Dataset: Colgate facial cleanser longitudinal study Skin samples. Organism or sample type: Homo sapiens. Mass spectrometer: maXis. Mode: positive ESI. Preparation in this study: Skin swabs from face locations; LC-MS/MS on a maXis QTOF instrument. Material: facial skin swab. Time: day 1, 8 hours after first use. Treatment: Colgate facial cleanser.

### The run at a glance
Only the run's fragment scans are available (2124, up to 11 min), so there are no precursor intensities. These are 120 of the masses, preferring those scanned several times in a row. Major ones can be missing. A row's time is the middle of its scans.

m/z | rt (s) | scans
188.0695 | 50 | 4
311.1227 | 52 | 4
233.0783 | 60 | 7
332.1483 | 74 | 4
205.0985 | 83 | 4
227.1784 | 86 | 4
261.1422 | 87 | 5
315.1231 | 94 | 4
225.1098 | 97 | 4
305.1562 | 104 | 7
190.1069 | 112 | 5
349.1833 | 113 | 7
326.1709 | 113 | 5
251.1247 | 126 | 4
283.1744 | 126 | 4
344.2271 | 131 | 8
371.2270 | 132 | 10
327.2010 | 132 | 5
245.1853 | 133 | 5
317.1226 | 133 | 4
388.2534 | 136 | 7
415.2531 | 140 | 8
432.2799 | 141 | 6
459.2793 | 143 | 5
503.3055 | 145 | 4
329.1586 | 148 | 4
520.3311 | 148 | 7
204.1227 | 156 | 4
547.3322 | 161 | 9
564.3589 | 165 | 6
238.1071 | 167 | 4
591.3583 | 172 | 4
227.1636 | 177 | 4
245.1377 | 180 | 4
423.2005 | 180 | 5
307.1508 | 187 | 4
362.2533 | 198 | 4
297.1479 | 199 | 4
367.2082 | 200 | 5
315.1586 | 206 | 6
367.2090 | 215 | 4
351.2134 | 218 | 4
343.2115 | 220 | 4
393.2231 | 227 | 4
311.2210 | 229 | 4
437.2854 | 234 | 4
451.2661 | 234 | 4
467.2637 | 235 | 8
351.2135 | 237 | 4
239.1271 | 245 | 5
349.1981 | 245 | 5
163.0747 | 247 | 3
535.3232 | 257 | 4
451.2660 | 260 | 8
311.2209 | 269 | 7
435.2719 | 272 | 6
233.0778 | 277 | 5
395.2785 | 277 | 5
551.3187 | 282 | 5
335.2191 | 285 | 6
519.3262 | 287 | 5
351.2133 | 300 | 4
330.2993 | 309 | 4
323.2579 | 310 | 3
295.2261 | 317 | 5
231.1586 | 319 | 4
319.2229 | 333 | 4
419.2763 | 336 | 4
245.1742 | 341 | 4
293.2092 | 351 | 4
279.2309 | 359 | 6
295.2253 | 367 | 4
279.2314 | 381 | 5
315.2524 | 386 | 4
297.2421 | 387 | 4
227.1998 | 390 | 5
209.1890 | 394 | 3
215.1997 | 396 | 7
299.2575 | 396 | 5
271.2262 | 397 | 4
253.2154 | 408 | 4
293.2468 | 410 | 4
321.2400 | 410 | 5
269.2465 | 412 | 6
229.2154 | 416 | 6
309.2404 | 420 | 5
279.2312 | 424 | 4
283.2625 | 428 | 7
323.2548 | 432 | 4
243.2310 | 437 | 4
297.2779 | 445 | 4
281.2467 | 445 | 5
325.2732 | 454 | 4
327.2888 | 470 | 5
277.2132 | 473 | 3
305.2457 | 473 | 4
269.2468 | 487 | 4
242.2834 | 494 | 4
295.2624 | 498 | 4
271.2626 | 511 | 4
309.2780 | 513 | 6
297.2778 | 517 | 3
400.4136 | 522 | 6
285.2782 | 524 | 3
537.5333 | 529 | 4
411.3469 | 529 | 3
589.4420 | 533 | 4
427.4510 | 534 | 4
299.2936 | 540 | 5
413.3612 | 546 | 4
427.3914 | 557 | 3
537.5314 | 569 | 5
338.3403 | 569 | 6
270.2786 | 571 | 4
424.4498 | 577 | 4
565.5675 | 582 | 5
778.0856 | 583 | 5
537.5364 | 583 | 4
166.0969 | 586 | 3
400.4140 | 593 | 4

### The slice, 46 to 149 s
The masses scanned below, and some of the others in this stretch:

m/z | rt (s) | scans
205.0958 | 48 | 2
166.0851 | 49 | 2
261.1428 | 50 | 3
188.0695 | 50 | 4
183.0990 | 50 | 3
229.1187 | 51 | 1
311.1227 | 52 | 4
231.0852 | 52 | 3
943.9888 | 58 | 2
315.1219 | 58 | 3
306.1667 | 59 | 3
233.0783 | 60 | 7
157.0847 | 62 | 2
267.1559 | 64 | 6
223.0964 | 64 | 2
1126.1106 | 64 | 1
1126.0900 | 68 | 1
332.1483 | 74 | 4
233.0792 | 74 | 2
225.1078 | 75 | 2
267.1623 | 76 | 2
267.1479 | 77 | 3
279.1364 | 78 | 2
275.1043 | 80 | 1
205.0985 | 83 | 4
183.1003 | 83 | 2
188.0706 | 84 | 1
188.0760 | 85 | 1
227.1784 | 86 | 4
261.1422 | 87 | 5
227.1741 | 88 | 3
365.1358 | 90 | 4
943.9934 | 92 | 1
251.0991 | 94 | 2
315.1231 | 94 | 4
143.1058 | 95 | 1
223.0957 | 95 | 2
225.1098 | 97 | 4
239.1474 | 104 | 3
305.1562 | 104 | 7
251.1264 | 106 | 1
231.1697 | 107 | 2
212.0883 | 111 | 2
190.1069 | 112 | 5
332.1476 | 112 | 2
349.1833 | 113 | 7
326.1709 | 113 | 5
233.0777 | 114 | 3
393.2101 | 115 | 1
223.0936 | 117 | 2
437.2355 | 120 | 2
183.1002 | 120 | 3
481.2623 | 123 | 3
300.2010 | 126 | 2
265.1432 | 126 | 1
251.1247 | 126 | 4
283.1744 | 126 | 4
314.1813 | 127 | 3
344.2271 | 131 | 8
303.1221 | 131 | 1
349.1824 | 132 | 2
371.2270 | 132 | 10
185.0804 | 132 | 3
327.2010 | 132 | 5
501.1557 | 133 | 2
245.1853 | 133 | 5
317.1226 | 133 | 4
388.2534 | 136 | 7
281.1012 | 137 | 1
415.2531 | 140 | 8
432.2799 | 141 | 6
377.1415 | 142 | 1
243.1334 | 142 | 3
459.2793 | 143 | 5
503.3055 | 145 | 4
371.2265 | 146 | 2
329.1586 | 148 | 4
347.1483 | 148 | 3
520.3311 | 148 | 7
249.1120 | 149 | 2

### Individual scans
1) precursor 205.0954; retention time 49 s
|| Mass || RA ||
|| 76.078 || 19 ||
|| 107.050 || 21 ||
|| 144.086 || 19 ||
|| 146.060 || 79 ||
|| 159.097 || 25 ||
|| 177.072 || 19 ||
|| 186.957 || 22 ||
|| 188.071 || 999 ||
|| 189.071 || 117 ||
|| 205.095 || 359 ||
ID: Tentatively Tryptophan, NC(Cc1c[nH]c2ccccc12)C(=O)O or a related isomer (C11H12N2O2, [M+H]+). This scan alone may not settle the call. Estimated probability 0.67.
Peak formulas, by exact mass:
- 146.060 C9H8NO+
- 188.071 C11H10NO2+
- 205.095 C11H13N2O2+ precursor
Structure candidates for C11H12N2O2 [M+H]+, most likely first:
- Tryptophan, NC(Cc1c[nH]c2ccccc12)C(=O)O: 41%
- other: 59%

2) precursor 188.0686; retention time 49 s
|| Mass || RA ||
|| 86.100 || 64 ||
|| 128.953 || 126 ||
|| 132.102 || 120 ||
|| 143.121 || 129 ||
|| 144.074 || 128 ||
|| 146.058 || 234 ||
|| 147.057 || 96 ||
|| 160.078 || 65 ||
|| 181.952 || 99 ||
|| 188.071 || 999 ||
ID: Appears at about the same time as scan 1, and the two masses fit one molecule, C11H12N2O2, as [M+H]+ there and [M+H-NH3]+ here. So this ion is probably C11H10NO2+.

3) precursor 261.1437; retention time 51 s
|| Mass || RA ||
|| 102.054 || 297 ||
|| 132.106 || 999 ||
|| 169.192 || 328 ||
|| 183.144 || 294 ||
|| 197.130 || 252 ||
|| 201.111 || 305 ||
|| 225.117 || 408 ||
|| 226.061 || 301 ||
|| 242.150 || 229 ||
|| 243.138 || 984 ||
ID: Small ions: 102.054 C4H8NO2+.

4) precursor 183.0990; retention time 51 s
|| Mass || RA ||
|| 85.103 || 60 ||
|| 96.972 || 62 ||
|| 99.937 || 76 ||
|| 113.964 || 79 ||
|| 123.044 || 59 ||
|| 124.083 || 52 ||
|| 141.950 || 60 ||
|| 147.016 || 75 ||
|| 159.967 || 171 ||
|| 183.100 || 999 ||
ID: Reads as inorganic or metal-containing ion. This scan alone may not settle the call. Estimated probability 0.78.

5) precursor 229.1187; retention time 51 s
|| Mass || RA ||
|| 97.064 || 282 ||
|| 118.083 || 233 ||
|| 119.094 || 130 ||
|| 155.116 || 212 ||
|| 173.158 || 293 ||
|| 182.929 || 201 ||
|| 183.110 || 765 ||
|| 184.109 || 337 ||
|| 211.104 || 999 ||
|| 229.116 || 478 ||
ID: Composition C10H17N2O4+; not identified further. This scan alone may not settle the call.

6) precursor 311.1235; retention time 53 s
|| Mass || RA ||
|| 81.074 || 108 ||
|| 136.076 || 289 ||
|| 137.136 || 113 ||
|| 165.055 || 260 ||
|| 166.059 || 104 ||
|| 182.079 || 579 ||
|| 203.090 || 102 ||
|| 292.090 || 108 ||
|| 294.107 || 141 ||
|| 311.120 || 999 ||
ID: Tentatively Glutamyltyrosine, NC(CCC(=O)NC(Cc1ccc(O)cc1)C(=O)O)C(=O)O or a related isomer (C14H18N2O6, [M+H]+).

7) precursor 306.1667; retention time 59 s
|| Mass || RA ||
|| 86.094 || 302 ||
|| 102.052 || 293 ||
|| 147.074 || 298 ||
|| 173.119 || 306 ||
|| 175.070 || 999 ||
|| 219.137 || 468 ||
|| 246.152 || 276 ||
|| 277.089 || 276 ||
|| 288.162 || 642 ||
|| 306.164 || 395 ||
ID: Composition C12H24N3O6+; not identified further. This scan alone may not settle the call.

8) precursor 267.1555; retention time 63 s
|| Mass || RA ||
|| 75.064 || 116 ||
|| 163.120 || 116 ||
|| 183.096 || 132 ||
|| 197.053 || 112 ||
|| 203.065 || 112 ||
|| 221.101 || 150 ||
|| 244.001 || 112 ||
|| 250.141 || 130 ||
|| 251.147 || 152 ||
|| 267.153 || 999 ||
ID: Best ion formula, uncertain: C13H24NaO4+. This scan alone may not settle the call.

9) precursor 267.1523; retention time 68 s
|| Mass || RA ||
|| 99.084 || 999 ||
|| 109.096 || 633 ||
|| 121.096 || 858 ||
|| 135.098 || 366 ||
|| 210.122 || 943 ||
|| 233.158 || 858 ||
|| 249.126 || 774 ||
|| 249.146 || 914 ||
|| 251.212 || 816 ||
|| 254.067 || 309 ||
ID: Mass differences fit C6H10O4 to 121.096. Small ions: 121.096 C4H13N2O2+.

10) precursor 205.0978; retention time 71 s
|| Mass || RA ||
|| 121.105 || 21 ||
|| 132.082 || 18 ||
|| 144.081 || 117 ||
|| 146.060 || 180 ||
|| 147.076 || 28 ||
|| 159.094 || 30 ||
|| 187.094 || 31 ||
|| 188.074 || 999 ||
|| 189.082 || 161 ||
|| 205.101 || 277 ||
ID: [M+H]+ of Tryptophan (C11H12N2O2); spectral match. NC(Cc1c[nH]c2ccccc12)C(=O)O Ambiguous: O=C(O)CNCc1c[nH]c2ccccc12 fits too.
Peak formulas, by exact mass:
- 144.081 C10H10N+
- 146.060 C9H8NO+

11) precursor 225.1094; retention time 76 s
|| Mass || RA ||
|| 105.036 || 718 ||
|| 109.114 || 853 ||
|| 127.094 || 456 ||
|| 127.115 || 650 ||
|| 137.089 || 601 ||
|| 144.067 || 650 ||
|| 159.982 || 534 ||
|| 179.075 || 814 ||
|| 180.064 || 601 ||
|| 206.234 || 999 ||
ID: Best ion formula, uncertain: C10H18NaO4+. This scan alone may not settle the call.

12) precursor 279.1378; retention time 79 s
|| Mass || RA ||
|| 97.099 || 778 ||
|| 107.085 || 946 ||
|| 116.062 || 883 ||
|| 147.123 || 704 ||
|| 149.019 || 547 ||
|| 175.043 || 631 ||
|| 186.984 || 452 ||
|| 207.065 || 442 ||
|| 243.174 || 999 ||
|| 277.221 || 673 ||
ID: Small ions: 107.085 C8H11+.

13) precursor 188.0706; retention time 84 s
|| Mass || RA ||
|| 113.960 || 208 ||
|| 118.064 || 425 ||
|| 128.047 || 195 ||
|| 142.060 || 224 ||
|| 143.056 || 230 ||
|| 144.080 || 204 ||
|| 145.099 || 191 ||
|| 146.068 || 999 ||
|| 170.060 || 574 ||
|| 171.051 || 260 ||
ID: This mass peaks at the same time as that of scan 10, and the two masses fit one molecule, C11H12N2O2, as [M+H]+ there and [M+H-NH3]+ here. From this scan alone: Mass differences fit H2O to 170.060, CO2 to 144.080. Small ions: 144.080 C10H10N+.

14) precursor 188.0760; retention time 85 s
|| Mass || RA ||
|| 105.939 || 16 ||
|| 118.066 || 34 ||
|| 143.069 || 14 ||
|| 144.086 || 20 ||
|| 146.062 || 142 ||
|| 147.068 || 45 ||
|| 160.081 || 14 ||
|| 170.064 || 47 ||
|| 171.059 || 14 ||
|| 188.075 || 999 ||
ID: Mass differences fit H2O to 170.064, CO2 to 144.086.

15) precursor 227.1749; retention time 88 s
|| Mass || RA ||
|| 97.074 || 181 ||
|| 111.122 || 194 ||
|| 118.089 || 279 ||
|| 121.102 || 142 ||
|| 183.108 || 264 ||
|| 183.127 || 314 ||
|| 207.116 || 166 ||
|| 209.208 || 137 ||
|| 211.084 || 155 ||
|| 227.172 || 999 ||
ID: Best ion formula, uncertain: C12H23N2O2+. This scan alone may not settle the call.

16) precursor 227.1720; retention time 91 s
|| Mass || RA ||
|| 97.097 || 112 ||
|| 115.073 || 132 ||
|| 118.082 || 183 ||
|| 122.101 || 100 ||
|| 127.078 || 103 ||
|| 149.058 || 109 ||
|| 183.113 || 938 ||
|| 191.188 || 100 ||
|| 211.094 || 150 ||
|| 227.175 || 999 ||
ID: No annotation.

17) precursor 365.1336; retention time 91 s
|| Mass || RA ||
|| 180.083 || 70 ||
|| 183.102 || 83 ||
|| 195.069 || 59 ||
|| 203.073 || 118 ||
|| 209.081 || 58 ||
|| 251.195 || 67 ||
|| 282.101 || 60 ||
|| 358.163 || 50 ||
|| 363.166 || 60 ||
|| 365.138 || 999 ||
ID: Best ion formula, uncertain: C20H22NaO5+. Another ion of the same compound would help confirm this.

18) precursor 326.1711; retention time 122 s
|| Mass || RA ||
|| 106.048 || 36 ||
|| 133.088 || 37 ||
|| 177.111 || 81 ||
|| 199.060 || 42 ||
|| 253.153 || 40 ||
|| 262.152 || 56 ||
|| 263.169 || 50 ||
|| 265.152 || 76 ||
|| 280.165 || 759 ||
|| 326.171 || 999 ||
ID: Likely formula C15H23N3O5 ([M+H]+, ion C15H24N3O5+). This scan alone may not settle the call. Estimated probability 0.75.
Peak formulas, by exact mass:
- 106.048 C3H8NO3+
- 177.111 C8H17O4+
- 199.060 C9H11O5+
- 253.153 C13H21N2O3+
- 265.152 C14H21N2O3+
- 280.165 C14H22N3O3+
- 326.171 C15H24N3O5+ precursor
Structure candidates for C15H23N3O5 [M+H]+, most likely first:
- O=C(O)CCCCCCCC(=O)NC(Cc1cnc[nH]1)C(=O)O (in silico): 14%
- other: 86%

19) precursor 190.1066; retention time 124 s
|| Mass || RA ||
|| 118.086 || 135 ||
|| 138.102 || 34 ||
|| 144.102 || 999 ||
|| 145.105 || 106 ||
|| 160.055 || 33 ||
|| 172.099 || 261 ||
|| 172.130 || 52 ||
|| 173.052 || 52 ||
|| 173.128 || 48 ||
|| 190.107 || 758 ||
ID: Composition C8H16NO4+; not identified further. This scan alone may not settle the call. Estimated probability 0.98.
Peak formulas, by exact mass:
- 118.086 C5H12NO2+
- 144.102 C7H14NO2+
- 190.107 C8H16NO4+ precursor

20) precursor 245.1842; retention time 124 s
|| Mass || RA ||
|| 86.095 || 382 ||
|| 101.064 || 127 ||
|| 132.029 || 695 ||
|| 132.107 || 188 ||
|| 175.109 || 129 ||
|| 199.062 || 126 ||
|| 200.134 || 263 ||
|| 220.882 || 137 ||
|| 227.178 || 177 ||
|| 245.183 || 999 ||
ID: Composition C12H25N2O3+; not identified further. This scan alone may not settle the call. Some main peaks are unassigned, so the spectrum may be mixed.

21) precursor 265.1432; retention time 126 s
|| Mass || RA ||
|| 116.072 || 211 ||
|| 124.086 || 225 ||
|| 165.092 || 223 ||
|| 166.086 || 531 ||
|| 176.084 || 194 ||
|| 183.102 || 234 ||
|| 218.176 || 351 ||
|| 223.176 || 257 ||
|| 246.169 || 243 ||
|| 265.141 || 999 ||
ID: Likely formula C15H20O4 ([M+H]+, ion C15H21O4+).

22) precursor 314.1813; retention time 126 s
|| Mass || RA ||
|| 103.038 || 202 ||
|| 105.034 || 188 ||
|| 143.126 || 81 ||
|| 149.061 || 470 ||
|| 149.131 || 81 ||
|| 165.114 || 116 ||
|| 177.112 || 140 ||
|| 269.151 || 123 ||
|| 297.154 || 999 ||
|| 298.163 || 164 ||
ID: Likely formula C12H24O8 ([M+NH4]+, ion C12H28NO8+). This scan alone may not settle the call. Estimated probability 0.89.
Peak formulas, by exact mass:
- 103.038 C4H7O3+
- 105.034 C7H5O+
- 149.131 C11H17+
- 177.112 C8H17O4+
- 297.154 C12H25O8+

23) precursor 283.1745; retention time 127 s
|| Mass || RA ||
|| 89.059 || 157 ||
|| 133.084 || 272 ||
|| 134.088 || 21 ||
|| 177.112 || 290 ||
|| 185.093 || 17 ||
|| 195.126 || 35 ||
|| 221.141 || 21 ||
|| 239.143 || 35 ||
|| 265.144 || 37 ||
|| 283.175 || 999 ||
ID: Tentatively Hexaethylene glycol, OCCOCCOCCOCCOCCOCCO (C12H26O7, [M+H]+). Estimated probability 0.53. Likely class: Organooxygen compounds. This scan alone may not settle the call.
Peak formulas, by exact mass:
- 89.059 C4H9O2+
- 133.084 C6H13O3+
- 177.112 C8H17O4+
- 283.175 C12H27O7+ precursor
Structure candidates for C12H26O7 [M+H]+, most likely first:
- Hexaethylene glycol, OCCOCCOCCOCCOCCOCCO: 53%
- other: 47%

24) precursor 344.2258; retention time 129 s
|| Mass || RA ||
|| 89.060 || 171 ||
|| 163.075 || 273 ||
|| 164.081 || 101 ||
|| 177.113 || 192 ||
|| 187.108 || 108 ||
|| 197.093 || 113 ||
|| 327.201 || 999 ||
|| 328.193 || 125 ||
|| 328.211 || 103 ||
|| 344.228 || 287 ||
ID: Tentatively heptaethylene glycol, OCCOCCOCCOCCOCCOCCOCCO (C14H30O8, [M+NH4]+). This scan alone may not settle the call. Estimated probability 0.54.
Peak formulas, by exact mass:
- 89.060 C4H9O2+
- 163.075 C10H11O2+
- 327.201 C14H31O8+
- 328.193 C13H30NO8+
Structure candidates for C14H30O8 [M+NH4]+, most likely first:
- heptaethylene glycol, OCCOCCOCCOCCOCCOCCOCCO: 54%
- other: 46%

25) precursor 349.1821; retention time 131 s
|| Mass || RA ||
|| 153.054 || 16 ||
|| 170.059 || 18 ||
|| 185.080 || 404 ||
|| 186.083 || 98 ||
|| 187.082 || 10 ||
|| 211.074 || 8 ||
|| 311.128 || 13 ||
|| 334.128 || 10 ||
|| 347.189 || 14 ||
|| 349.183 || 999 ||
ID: Comes out with scan 24, and together they fit one molecule, C14H30O8, as [M+NH4]+ there and [M+Na]+ here. Tentatively heptaethylene glycol, OCCOCCOCCOCCOCCOCCOCCO (C14H30O8, [M+Na]+). Another ion of the same compound would help confirm this. Estimated probability 0.60.
Peak formulas, by exact mass:
- 153.054 C8H9O3+
- 185.080 C9H13O4+
- 349.183 C14H30NaO8+ precursor

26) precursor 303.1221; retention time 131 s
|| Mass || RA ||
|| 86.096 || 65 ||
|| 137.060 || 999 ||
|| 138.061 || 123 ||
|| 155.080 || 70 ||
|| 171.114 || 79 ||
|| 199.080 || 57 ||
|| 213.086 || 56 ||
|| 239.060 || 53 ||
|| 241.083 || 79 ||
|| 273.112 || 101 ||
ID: Likely formula C17H18O5 ([M+H]+, ion C17H19O5+). Estimated probability 0.85.
Peak formulas, by exact mass:
- 137.060 C8H9O2+
- 241.083 C15H13O3+
- 273.112 C16H17O4+

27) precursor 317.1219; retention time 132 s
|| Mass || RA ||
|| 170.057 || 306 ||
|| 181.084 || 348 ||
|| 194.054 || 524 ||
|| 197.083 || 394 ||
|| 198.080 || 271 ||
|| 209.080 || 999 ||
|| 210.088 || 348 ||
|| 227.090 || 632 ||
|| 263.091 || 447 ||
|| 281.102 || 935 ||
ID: Best ion formula, uncertain: C14H21O8+.

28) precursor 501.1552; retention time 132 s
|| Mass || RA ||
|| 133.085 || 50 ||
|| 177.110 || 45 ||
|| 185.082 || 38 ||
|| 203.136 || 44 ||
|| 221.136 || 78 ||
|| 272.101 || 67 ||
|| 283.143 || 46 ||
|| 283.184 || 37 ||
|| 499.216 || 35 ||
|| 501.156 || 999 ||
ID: Best ion formula, uncertain: C20H30NaO13+. This scan alone may not settle the call. Estimated probability 0.72.
Peak formulas, by exact mass:
- 133.085 C6H13O3+
- 177.110 C8H17O4+
- 221.136 C10H21O5+
- 501.156 C20H30NaO13+ precursor

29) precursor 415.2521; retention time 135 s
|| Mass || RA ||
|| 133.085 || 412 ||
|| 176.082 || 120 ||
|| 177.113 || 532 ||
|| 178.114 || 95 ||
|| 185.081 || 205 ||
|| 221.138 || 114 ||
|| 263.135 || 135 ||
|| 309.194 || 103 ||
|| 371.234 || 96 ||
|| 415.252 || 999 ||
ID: [M+H]+ of C18H38O10, probably Nonaethylene glycol, OCCOCCOCCOCCOCCOCCOCCOCCOCCO.

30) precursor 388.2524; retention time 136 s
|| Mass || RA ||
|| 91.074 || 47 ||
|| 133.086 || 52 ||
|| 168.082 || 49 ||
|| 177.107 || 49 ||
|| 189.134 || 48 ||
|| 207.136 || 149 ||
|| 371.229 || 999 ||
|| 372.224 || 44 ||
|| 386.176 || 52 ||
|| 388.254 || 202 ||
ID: [M+NH4]+ of C16H34O9, probably Octaethylene glycol, OCCOCCOCCOCCOCCOCCOCCOCCO. This scan alone may not settle the call. Estimated probability 0.74.
Peak formulas, by exact mass:
- 91.074 C4H11O2+ (*CCOCCO)
- 133.086 C6H13O3+ (*CCOCCOCCO)
- 207.136 C13H19O2+
- 371.229 C16H35O9+
- 372.224 C15H34NO9+
- 388.254 C16H38NO9+ precursor
Structure candidates for C16H34O9 [M+NH4]+, most likely first:
- Octaethylene glycol, OCCOCCOCCOCCOCCOCCOCCOCCO: 74%
- other: 26%

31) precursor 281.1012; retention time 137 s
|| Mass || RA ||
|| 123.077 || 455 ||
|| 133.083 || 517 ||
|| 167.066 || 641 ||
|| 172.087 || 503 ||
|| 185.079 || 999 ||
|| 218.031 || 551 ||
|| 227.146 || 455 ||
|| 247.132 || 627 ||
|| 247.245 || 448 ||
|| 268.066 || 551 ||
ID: Best ion formula, uncertain: C14H17O6+. This scan alone may not settle the call. Some main peaks are unassigned, so the spectrum may be mixed.

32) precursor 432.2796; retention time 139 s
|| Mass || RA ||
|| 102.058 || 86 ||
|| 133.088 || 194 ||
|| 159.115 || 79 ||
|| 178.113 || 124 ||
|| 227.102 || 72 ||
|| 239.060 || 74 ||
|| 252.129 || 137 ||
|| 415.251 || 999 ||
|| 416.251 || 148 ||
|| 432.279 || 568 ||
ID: Comes out with scan 29, and the two masses fit one molecule, C18H38O10, as [M+H]+ there and [M+NH4]+ here. [M+NH4]+ of C18H38O10, probably Nonaethylene glycol, OCCOCCOCCOCCOCCOCCOCCOCCOCCO. Estimated probability 0.81. Likely class: Organooxygen compounds. This scan alone may not settle the call.
Peak formulas, by exact mass:
- 159.115 C12H15+
- 415.251 C18H39O10+
- 416.251 C17H38NO10+
- 432.279 C18H42NO10+ precursor
Structure candidates for C18H38O10 [M+NH4]+, most likely first:
- Nonaethylene glycol, OCCOCCOCCOCCOCCOCCOCCOCCOCCO: 81%
- other: 19%

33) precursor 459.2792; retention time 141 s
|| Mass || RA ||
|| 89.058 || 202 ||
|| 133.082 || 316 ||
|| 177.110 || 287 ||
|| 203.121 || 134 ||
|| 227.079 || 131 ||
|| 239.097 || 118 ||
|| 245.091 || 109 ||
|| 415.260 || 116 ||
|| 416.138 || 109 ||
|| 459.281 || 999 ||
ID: Composition C20H43O11+; not identified further. This scan alone may not settle the call. Some main peaks are unassigned, so the spectrum may be mixed.

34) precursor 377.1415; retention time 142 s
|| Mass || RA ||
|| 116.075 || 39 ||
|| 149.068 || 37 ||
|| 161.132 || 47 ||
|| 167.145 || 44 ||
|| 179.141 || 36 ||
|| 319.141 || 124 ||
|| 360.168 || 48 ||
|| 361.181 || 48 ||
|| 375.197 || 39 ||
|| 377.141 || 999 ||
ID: Small ions: 161.132 C12H17+.

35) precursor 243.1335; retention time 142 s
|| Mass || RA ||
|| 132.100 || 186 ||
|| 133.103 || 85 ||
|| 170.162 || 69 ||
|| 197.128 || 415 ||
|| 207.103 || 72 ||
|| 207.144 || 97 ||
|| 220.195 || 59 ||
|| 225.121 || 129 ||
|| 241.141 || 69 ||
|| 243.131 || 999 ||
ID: Likely formula C11H18N2O4 ([M+H]+, ion C11H19N2O4+).

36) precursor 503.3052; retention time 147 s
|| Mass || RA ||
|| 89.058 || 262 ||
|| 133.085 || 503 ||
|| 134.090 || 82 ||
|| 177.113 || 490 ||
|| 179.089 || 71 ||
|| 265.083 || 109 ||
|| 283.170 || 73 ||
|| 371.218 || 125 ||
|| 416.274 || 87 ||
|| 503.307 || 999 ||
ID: Composition C22H47O12+; not identified further. This scan alone may not settle the call.

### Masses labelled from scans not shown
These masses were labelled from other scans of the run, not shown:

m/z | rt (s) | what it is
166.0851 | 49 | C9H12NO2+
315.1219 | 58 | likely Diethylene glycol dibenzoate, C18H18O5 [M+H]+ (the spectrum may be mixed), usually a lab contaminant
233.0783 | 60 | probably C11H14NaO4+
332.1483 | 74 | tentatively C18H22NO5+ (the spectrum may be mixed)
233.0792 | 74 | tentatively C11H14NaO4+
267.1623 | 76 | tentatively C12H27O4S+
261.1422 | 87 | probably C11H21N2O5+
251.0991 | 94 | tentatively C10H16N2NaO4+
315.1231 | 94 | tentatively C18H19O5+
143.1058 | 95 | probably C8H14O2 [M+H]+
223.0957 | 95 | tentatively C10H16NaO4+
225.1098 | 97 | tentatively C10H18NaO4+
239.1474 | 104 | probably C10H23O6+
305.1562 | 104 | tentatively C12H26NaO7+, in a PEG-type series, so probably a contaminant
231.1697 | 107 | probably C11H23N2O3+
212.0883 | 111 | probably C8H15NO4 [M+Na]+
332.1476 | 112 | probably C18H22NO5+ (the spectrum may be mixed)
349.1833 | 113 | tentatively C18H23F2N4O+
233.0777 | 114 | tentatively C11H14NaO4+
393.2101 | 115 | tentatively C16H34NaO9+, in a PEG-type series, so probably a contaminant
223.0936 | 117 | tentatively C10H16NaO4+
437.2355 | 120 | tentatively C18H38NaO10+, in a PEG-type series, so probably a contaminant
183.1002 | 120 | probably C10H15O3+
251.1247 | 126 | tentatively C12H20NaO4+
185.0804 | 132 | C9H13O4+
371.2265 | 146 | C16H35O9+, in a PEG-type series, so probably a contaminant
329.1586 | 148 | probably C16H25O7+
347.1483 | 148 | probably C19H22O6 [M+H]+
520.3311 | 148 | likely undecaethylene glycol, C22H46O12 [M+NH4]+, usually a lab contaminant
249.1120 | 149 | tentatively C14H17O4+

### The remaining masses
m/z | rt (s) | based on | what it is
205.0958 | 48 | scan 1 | tentatively Tryptophan or an isomer, C11H12N2O2 [M+H]+
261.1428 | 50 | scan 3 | unknown
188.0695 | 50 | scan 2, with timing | probably [M+H-NH3]+ of the molecule that gives 205.0958 (tentatively Tryptophan or an isomer)
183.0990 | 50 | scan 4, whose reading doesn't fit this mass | unknown
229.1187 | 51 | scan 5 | probably C10H17N2O4+
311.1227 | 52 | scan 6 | tentatively Glutamyltyrosine or an isomer, C14H18N2O6 [M+H]+
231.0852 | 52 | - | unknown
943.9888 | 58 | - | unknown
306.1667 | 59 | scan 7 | probably C12H24N3O6+
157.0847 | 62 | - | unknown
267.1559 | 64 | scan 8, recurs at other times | tentatively C13H24NaO4+ (perhaps background, or a peak's tail)
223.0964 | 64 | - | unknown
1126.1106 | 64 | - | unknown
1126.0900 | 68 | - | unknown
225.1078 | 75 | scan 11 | tentatively C10H18NaO4+
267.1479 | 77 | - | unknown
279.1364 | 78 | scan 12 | unknown
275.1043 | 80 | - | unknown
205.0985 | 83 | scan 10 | putatively Tryptophan or an isomer, C11H12N2O2 [M+H]+
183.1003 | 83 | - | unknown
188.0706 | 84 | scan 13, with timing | probably [M+H-NH3]+ of the molecule that gives 205.0985 (putatively Tryptophan or an isomer)
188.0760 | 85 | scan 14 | unknown
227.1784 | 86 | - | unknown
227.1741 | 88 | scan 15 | tentatively C12H23N2O2+
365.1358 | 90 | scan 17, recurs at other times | tentatively C20H22NaO5+ (perhaps background, or a peak's tail)
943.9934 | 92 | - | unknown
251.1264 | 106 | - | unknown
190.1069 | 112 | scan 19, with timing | probably [M+H]+ of the molecule that gives 212.0883 (C8H15NO4)
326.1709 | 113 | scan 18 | probably C15H23N3O5 [M+H]+
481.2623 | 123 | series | likely a PEG-type polymer or detergent, one of a series 44.026 Da apart in neutral mass
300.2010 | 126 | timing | probably [M+NH4]+ of the molecule that gives 283.1744 (tentatively Hexaethylene glycol), usually a lab contaminant
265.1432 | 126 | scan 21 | probably C15H20O4 [M+H]+
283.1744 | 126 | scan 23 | tentatively Hexaethylene glycol, C12H26O7 [M+H]+, usually a lab contaminant
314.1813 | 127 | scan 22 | probably C12H24O8 [M+NH4]+
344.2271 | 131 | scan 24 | tentatively heptaethylene glycol, C14H30O8 [M+NH4]+, usually a lab contaminant
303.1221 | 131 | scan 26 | probably C17H18O5 [M+H]+
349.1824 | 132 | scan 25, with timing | probably [M+Na]+ of the molecule that gives 344.2271 (tentatively heptaethylene glycol), usually a lab contaminant
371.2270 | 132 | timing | probably [M+H]+ of the molecule that gives 388.2534 (likely Octaethylene glycol), usually a lab contaminant
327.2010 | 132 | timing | probably [M+H]+ of the molecule that gives 344.2271 (tentatively heptaethylene glycol), usually a lab contaminant
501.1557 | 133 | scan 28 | tentatively C20H30NaO13+
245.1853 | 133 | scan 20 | probably C12H25N2O3+ (the spectrum may be mixed)
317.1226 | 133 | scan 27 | tentatively C14H21O8+
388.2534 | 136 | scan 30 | likely Octaethylene glycol, C16H34O9 [M+NH4]+, usually a lab contaminant
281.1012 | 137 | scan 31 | tentatively C14H17O6+ (the spectrum may be mixed)
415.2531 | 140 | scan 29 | likely Nonaethylene glycol, C18H38O10 [M+H]+, usually a lab contaminant
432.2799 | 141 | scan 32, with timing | probably [M+NH4]+ of the molecule that gives 415.2531 (likely Nonaethylene glycol), usually a lab contaminant
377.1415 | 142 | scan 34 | unknown
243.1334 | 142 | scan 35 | probably C11H18N2O4 [M+H]+
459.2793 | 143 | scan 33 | probably C20H43O11+ (the spectrum may be mixed), in a PEG-type series, so probably a contaminant
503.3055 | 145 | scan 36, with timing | probably [M+H]+ of the molecule that gives 520.3311 (likely undecaethylene glycol), usually a lab contaminant

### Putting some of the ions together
- At 48 s, 2 masses probably come from one molecule, tentatively Tryptophan or an isomer (C11H12N2O2): 205.0958 [M+H]+ and 188.0695 [M+H-NH3]+.
- At 83 s, 2 masses probably come from one molecule, putatively Tryptophan or an isomer (C11H12N2O2): 205.0985 [M+H]+ and 188.0706 [M+H-NH3]+.
- At 111 s, 2 masses probably come from one molecule, C8H15NO4: 212.0883 [M+Na]+ and 190.1069 [M+H]+.
- At 126 s, 2 masses probably come from one molecule, tentatively Hexaethylene glycol (C12H26O7), usually a lab contaminant: 283.1744 [M+H]+ and 300.2010 [M+NH4]+.
- At 131 s, 3 masses probably come from one molecule, tentatively heptaethylene glycol (C14H30O8), usually a lab contaminant: 344.2271 [M+NH4]+, 327.2010 [M+H]+ and 349.1824 [M+Na]+.
- At 136 s, 2 masses probably come from one molecule, likely Octaethylene glycol (C16H34O9), usually a lab contaminant: 388.2534 [M+NH4]+ and 371.2270 [M+H]+.
- At 140 s, 2 masses probably come from one molecule, likely Nonaethylene glycol (C18H38O10), usually a lab contaminant: 415.2531 [M+H]+ and 432.2799 [M+NH4]+.
- At 148 s, 2 masses probably come from one molecule, likely undecaethylene glycol (C22H46O12), usually a lab contaminant: 520.3311 [M+NH4]+ and 503.3055 [M+H]+.